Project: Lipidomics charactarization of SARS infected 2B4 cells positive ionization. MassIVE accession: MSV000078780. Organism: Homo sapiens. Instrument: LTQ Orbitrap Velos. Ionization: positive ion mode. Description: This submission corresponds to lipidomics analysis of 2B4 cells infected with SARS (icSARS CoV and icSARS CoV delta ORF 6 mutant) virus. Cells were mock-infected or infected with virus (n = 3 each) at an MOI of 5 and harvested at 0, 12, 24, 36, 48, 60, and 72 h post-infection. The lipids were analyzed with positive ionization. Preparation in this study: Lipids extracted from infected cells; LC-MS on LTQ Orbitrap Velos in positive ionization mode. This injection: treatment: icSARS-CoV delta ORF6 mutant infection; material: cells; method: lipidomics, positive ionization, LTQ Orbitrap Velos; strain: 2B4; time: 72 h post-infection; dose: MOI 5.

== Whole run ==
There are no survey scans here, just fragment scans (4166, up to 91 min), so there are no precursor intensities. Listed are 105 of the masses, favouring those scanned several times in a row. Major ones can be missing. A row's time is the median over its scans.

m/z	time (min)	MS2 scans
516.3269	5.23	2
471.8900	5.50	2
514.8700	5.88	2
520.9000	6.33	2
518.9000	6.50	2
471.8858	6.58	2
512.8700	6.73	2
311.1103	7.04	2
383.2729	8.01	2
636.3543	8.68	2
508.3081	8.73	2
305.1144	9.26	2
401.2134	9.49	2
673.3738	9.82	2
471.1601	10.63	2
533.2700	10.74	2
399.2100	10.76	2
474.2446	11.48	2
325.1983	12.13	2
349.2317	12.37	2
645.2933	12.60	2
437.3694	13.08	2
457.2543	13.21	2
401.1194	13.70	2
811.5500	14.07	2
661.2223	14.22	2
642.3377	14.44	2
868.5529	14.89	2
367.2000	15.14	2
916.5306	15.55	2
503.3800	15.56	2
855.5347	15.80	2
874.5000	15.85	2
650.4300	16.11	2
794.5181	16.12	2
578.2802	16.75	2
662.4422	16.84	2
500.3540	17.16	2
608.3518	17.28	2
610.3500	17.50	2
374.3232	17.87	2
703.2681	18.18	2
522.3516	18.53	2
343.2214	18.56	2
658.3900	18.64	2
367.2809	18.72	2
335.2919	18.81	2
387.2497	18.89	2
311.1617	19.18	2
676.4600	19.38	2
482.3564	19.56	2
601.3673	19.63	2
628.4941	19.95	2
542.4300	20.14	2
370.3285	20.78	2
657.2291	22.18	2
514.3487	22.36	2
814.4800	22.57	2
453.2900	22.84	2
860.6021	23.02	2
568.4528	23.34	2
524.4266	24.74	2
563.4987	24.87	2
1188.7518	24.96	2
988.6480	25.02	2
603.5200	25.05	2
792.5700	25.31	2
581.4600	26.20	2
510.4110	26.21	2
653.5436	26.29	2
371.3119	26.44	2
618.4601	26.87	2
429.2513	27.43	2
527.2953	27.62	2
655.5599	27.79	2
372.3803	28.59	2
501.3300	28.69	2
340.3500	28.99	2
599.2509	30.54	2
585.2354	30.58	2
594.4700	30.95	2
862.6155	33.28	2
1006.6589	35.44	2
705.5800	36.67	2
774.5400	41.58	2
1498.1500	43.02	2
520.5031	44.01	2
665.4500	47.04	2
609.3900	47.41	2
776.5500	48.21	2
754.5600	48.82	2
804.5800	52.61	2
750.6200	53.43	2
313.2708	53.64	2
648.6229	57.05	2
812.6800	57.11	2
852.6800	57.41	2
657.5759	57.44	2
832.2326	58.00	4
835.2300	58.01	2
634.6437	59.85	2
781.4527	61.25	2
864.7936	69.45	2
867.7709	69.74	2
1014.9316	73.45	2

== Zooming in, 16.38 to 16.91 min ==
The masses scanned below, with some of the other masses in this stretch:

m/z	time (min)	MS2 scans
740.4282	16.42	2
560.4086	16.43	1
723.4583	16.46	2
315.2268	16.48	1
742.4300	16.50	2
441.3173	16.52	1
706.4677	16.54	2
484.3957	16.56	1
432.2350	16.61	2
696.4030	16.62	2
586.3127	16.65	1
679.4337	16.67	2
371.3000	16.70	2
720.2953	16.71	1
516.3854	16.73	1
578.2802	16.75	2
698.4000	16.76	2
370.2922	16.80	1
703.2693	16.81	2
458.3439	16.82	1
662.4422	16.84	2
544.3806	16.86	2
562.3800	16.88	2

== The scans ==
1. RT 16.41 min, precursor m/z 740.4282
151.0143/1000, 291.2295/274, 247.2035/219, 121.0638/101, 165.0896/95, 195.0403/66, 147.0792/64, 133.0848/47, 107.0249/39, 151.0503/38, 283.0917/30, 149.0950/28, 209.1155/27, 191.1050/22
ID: Low-mass fragments fit 121.0638 C8H9O+. Candidate ion formulas, none certain: C35H67NO13P+, score 0.27; C40H63NNaO10+, score 0.12.

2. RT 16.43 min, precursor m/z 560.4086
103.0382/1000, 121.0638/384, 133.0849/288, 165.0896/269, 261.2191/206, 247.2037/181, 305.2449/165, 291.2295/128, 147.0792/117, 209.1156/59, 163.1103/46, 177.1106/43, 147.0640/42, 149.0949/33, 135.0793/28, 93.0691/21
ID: Tentative composition C30H58NO8+. Confidence 0.59.
Chance of each structure for C30H54O8 [M+NH4]+:
CCCCCCCCCCc1ccc(OCCOCCOCCOCCOCCOCCOCCO)cc1 (in silico): 0.07
CCCCCCCC(C)(C)c1ccc(OCCOCCOCCOCCOCCOCCOCCO)cc1 (in silico): 0.03
none of these: 0.90
Peak formulas, by exact mass:
305.2449 C20H33O2+
291.2295 C19H31O2+
261.2191 C18H29O+
247.2037 C17H27O+
209.1156 C12H17O3+
165.0896 C10H13O2+
163.1103 C11H15O+
147.0792 C10H11O+
147.0640 C6H11O4+
121.0638 C8H9O+
103.0382 C4H7O3+

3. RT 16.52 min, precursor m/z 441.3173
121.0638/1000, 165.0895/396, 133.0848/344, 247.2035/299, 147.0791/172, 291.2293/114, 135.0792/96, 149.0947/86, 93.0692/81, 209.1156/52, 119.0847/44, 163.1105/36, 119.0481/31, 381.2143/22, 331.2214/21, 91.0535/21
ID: [M+H]+ of C25H44O6; a weak lead is CCCCCCCCCc1ccc(OCCOCCOCCOCCOCCO)cc1 or something close to it. Confidence 0.52. Likely class: Phenol ethers.
Chance of each structure for C25H44O6 [M+H]+:
CCCCCCCCCc1ccc(OCCOCCOCCOCCOCCO)cc1: 0.11
CCCCCCC(C)(C)c1ccc(OCCOCCOCCOCCOCCO)cc1: 0.09
CCC(C)CCC(CC)c1ccc(OCCOCCOCCOCCOCCO)cc1: 0.04
none of these: 0.76
Peak formulas, by exact mass:
291.2293 C19H31O2+
247.2035 C17H27O+
209.1156 C12H17O3+
165.0895 C10H13O2+
149.0947 C10H13O+
147.0791 C10H11O+
135.0792 C9H11O+
121.0638 C8H9O+
119.0847 C9H11+
93.0692 C7H9+

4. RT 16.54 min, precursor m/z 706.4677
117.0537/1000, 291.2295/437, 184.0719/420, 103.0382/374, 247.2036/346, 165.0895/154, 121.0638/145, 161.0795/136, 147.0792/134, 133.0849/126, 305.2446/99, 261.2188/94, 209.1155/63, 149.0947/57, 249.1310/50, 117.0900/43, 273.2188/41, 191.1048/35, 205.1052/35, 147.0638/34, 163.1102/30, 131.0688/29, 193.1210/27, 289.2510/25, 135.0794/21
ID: Low-mass fragments fit 149.0947 C10H13O+, 133.0849 C6H13O3+, 121.0638 C8H9O+, 117.0537 C5H9O3+, 103.0382 C4H7O3+.

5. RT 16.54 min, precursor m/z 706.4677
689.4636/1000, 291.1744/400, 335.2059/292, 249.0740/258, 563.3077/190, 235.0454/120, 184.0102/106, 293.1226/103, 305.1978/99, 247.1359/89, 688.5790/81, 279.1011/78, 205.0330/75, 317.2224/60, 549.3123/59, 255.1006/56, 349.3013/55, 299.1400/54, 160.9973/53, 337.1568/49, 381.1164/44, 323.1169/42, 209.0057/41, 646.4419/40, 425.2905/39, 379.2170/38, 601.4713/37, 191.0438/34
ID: Tentative composition C36H68NO12+. A better scan would help confirm this. Confidence 0.87.
Peak formulas, by exact mass:
689.4636 C36H67NO11+•
381.1164 C18H21O9+
337.1568 C25H21O+
335.2059 C19H29NO4+•
299.1400 C22H19O+
293.1226 C15H19NO5+•
255.1006 C16H15O3+
249.0740 C13H13O5+
235.0454 C11H9NO5+•
209.0057 C9H5O6+
205.0330 C7H9O7+

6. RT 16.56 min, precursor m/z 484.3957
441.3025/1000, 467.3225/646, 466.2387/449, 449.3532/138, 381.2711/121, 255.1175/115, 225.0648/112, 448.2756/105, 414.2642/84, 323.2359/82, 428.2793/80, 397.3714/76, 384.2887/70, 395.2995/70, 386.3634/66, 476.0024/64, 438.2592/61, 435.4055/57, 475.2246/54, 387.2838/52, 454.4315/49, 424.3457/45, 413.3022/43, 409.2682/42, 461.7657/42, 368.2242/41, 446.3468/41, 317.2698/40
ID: Tentative composition C28H54NO5+. A better scan would help confirm this. Some main peaks are unassigned, so the spectrum may be mixed.

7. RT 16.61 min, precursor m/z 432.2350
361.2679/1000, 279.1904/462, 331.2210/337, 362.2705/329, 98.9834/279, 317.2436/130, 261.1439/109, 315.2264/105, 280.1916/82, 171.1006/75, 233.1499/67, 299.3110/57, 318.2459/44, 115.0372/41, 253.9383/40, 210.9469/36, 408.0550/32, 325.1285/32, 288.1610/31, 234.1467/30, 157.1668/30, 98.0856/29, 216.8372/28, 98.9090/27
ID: Tentative composition C24H34NO6+. A better scan would help confirm this. Some main peaks are unassigned, so the spectrum may be mixed.

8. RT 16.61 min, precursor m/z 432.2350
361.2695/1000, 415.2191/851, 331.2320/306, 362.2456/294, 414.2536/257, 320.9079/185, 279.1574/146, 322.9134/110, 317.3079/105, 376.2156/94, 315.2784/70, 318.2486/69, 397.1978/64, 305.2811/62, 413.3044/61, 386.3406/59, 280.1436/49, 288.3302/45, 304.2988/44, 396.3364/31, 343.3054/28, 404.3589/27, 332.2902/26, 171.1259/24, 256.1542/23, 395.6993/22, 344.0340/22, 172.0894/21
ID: Tentative composition C24H34NO6+. A better scan would help confirm this. Some main peaks are unassigned, so the spectrum may be mixed.

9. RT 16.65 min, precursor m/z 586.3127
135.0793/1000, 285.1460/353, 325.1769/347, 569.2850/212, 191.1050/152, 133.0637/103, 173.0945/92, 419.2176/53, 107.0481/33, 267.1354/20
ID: [M+NH4]+ of C36H40O6; a weak lead is CC(C)(c1ccc(O)cc1)c1ccc(OCC(O)COc2ccc(C(C)(C)c3ccc(OCC4CO4)cc3)cc2)cc1 or something close to it. Confidence 0.50. Likely class: Benzene and substituted derivatives.
Chance of each structure for C36H40O6 [M+NH4]+:
CC(C)(c1ccc(O)cc1)c1ccc(OCC(O)COc2ccc(C(C)(C)c3ccc(OCC4CO4)cc3)cc2)cc1: 0.22
CC1(C)c2ccc(cc2)OCC(O)COc2ccc(cc2)C(C)(C)c2ccc(cc2)OCC(O)COc2ccc1cc2: 0.22
none of these: 0.56
Peak formulas, by exact mass:
569.2850 C36H41O6+ (loss of NH3)
419.2176 C27H31O4+
325.1769 C21H25O3+
285.1460 C18H21O3+
191.1050 C12H15O2+
173.0945 C12H13O+
135.0793 C9H11O+
133.0637 C9H9O+

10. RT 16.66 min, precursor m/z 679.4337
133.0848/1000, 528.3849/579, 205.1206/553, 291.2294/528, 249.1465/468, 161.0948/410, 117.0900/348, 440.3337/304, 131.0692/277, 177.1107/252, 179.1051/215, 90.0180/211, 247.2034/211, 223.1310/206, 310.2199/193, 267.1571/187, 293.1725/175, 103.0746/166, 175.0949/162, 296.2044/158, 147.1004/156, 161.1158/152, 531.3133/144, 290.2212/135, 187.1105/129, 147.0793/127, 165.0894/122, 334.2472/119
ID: Tentative composition C33H63N2O12+. Confidence 0.56.
Peak formulas, by exact mass:
531.3133 C27H47O10+
528.3849 C29H54NO7+
440.3337 C25H46NO5+
334.2472 C21H34O3+•
310.2199 C14H32NO6+
296.2044 C13H30NO6+
293.1725 C17H25O4+
291.2294 C19H31O2+
290.2212 C19H30O2+•
267.1571 C15H23O4+
249.1465 C15H21O3+
247.2034 C17H27O+
223.1310 C13H19O3+
205.1206 C13H17O2+
187.1105 C13H15O+
179.1051 C11H15O2+
177.1107 C8H17O4+
175.0949 C8H15O4+
165.0894 C10H13O2+
161.1158 C8H17O3+
161.0948 C11H13O+
147.1004 C7H15O3+
147.0793 C10H11O+
133.0848 C6H13O3+
131.0692 C6H11O3+
117.0900 C6H13O2+
103.0746 C5H11O2+
90.0180 C2H4NO3+

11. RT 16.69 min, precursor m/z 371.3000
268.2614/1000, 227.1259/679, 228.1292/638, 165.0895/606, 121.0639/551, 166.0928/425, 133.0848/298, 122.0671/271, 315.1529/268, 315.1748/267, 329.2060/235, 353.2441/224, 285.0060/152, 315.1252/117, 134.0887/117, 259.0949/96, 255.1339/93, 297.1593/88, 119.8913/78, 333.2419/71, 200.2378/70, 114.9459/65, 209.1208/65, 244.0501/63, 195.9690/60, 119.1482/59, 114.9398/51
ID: Low-mass fragments fit 133.0848 C6H13O3+, 121.0639 C8H9O+.

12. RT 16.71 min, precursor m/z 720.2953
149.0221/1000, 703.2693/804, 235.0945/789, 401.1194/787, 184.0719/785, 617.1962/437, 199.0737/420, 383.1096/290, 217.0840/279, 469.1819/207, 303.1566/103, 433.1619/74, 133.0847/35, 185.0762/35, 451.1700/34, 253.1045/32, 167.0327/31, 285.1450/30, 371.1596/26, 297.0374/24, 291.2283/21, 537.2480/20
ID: Precursor loses NH3 to 703.2693. Candidate ion formulas, none certain: C39H46NO12+, score 0.76. The first would be C39H42O12 as [M+NH4]+. If C39H46NO12+: peaks explained: 703.2693 C39H43O12+, 617.1962 C34H33O11+, 469.1819 C26H29O8+, 433.1619 C26H25O6+, 401.1194 C21H21O8+, 383.1096 C21H19O7+, 303.1566 C18H23O4+, 235.0945 C13H15O4+, 217.0840 C13H13O3+, 199.0737 C13H11O2+, 149.0221 C8H5O3+.

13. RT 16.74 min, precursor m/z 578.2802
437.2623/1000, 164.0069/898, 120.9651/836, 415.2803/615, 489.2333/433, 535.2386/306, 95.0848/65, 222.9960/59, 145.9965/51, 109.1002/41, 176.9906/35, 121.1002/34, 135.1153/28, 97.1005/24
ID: Tentative composition C28H46NNaO8P+.
Peak formulas, by exact mass:
535.2386 C26H41NaO8P+ (loss of C2H5N)
489.2333 C25H39NaO6P+ (loss of C3H7NO2)
437.2623 C26H38NaO4+
222.9960 C4H9NaO7P+
164.0069 C2H8NNaO4P+
145.9965 C2H6NNaO3P+
109.1002 C8H13+
95.0848 C7H11+

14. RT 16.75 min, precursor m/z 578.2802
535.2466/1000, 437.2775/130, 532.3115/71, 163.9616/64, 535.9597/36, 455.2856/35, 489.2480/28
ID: The ion is C28H46NNaO8P+. A better scan would help confirm this.

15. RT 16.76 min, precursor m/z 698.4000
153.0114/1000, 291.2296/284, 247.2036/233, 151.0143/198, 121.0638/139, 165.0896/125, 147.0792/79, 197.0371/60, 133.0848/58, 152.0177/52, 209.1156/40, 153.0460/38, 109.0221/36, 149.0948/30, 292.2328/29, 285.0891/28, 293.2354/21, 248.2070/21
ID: Low-mass fragments fit 133.0848 C6H13O3+, 121.0638 C8H9O+.

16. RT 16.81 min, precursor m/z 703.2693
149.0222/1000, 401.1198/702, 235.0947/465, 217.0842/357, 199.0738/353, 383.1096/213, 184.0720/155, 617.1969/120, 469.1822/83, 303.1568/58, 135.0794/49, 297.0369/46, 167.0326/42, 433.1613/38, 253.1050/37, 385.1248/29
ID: Candidate ion formulas, none certain: C39H43O12+, score 0.69. The first would be C39H42O12 as [M+H]+. If C39H43O12+: peaks explained: 617.1969 C34H33O11+, 469.1822 C26H29O8+, 401.1198 C21H21O8+, 383.1096 C21H19O7+, 303.1568 C18H23O4+, 297.0369 C16H9O6+, 235.0947 C13H15O4+, 217.0842 C13H13O3+, 199.0738 C13H11O2+, 167.0326 C8H7O4+, 149.0222 C8H5O3+, 135.0794 C9H11O+.

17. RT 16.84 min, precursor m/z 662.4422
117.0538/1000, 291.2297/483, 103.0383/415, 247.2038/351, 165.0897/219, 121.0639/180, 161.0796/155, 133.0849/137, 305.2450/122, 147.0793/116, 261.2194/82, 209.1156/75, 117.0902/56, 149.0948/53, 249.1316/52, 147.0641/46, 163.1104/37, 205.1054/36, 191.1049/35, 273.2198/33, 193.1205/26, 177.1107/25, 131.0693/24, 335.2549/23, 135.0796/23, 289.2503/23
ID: [M+NH4]+ of C34H60O11; a weak lead is CCCCCCCCCc1ccc(OCCOCCOCCOCCOCCOCCOCCOCCOCC(=O)OC)cc1 or something close to it. Confidence 0.52.
Chance of each structure for C34H60O11 [M+NH4]+:
CCCCCCCCCc1ccc(OCCOCCOCCOCCOCCOCCOCCOCCOCC(=O)OC)cc1: 0.41
CCCCCCCCCc1ccc(OCCOCCOCCOCCOCCOCCOCCOCCOCCC(=O)O)cc1: 0.17
none of these: 0.42
Peak formulas, by exact mass:
305.2450 C20H33O2+
291.2297 C19H31O2+
261.2194 C18H29O+
249.1316 C11H21O6+
247.2038 C17H27O+
209.1156 C12H17O3+
165.0897 C10H13O2+
161.0796 C7H13O4+
149.0948 C10H13O+
147.0793 C10H11O+
147.0641 C6H11O4+
133.0849 C6H13O3+
121.0639 C8H9O+
117.0902 C6H13O2+
117.0538 C5H9O3+
103.0383 C4H7O3+

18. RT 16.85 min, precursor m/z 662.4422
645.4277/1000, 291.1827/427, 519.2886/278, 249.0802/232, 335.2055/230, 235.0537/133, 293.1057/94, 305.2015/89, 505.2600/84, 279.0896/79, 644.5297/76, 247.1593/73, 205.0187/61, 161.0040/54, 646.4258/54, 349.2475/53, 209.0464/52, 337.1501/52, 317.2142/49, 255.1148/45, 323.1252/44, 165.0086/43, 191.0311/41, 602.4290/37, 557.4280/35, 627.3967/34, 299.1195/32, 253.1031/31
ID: The ion is C34H64NO11+. A better scan would help confirm this. Some main peaks are unassigned, so the spectrum may be mixed.

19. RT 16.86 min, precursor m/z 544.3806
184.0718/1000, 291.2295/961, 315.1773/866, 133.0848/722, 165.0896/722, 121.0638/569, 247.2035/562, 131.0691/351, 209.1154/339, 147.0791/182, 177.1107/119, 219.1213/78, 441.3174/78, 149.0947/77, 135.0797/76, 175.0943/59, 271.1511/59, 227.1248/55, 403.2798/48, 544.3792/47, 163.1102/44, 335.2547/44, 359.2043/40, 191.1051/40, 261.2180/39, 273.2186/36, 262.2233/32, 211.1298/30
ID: Low-mass fragments fit 149.0947 C10H13O+, 135.0797 C9H11O+, 133.0848 C6H13O3+, 131.0691 C6H11O3+, 121.0638 C8H9O+.

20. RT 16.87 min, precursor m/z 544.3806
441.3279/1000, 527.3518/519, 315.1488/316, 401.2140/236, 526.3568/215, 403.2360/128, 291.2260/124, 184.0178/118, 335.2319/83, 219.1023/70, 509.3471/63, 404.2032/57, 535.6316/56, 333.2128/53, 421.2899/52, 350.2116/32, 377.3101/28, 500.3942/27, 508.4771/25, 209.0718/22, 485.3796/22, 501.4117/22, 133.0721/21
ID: Tentative composition C29H54NO8+. A better scan would help confirm this.

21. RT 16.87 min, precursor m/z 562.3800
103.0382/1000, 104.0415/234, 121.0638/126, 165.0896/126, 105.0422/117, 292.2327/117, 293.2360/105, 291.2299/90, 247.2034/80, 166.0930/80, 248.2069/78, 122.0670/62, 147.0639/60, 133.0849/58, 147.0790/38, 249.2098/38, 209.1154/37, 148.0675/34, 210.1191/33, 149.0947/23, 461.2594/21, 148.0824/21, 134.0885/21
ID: Low-mass fragments fit 133.0849 C6H13O3+, 121.0638 C8H9O+, 103.0382 C4H7O3+. Candidate ion formulas, none certain: C31H52N3O6+, score 0.12.

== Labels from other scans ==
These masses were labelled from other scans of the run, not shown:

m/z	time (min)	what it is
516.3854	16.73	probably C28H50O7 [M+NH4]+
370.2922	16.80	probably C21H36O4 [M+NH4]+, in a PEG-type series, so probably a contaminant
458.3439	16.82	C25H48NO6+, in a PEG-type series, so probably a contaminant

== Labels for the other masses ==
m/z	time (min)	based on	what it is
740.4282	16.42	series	likely a PEG-type polymer or detergent, one of a series 44.026 Da apart in neutral mass
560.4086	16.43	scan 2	tentatively C30H58NO8+
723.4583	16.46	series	likely a PEG-type polymer or detergent, one of a series 44.026 Da apart in neutral mass
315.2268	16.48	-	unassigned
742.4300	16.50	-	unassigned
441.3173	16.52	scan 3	tentatively CCCCCCCCCc1ccc(OCCOCCOCCOCCOCCO)cc1 or an isomer, C25H44O6 [M+H]+, usually a lab contaminant
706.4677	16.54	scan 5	tentatively C36H68NO12+
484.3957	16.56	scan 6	tentatively C28H54NO5+ (the spectrum may be mixed)
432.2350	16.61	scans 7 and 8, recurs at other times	tentatively C24H34NO6+ (the spectrum may be mixed) (perhaps background, or a peak's tail)
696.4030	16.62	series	likely a PEG-type polymer or detergent, one of a series 44.026 Da apart in neutral mass
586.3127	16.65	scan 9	tentatively CC(C)(c1ccc(O)cc1)c1ccc(OCC(O)COc2ccc(C(C)(C)c3ccc(OCC4CO4)cc3)cc2)cc1 or an isomer, C36H40O6 [M+NH4]+, usually a lab contaminant
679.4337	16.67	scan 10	tentatively C33H63N2O12+
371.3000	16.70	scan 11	unassigned
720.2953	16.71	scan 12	unassigned
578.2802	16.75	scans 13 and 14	tentatively C28H46NNaO8P+
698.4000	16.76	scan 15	unassigned
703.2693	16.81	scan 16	unassigned
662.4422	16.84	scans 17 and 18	tentatively CCCCCCCCCc1ccc(OCCOCCOCCOCCOCCOCCOCCOCCOCC(=O)OC)cc1 or an isomer, C34H60O11 [M+NH4]+, usually a lab contaminant
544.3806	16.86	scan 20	tentatively C29H54NO8+, in a PEG-type series, so probably a contaminant
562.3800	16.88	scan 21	unassigned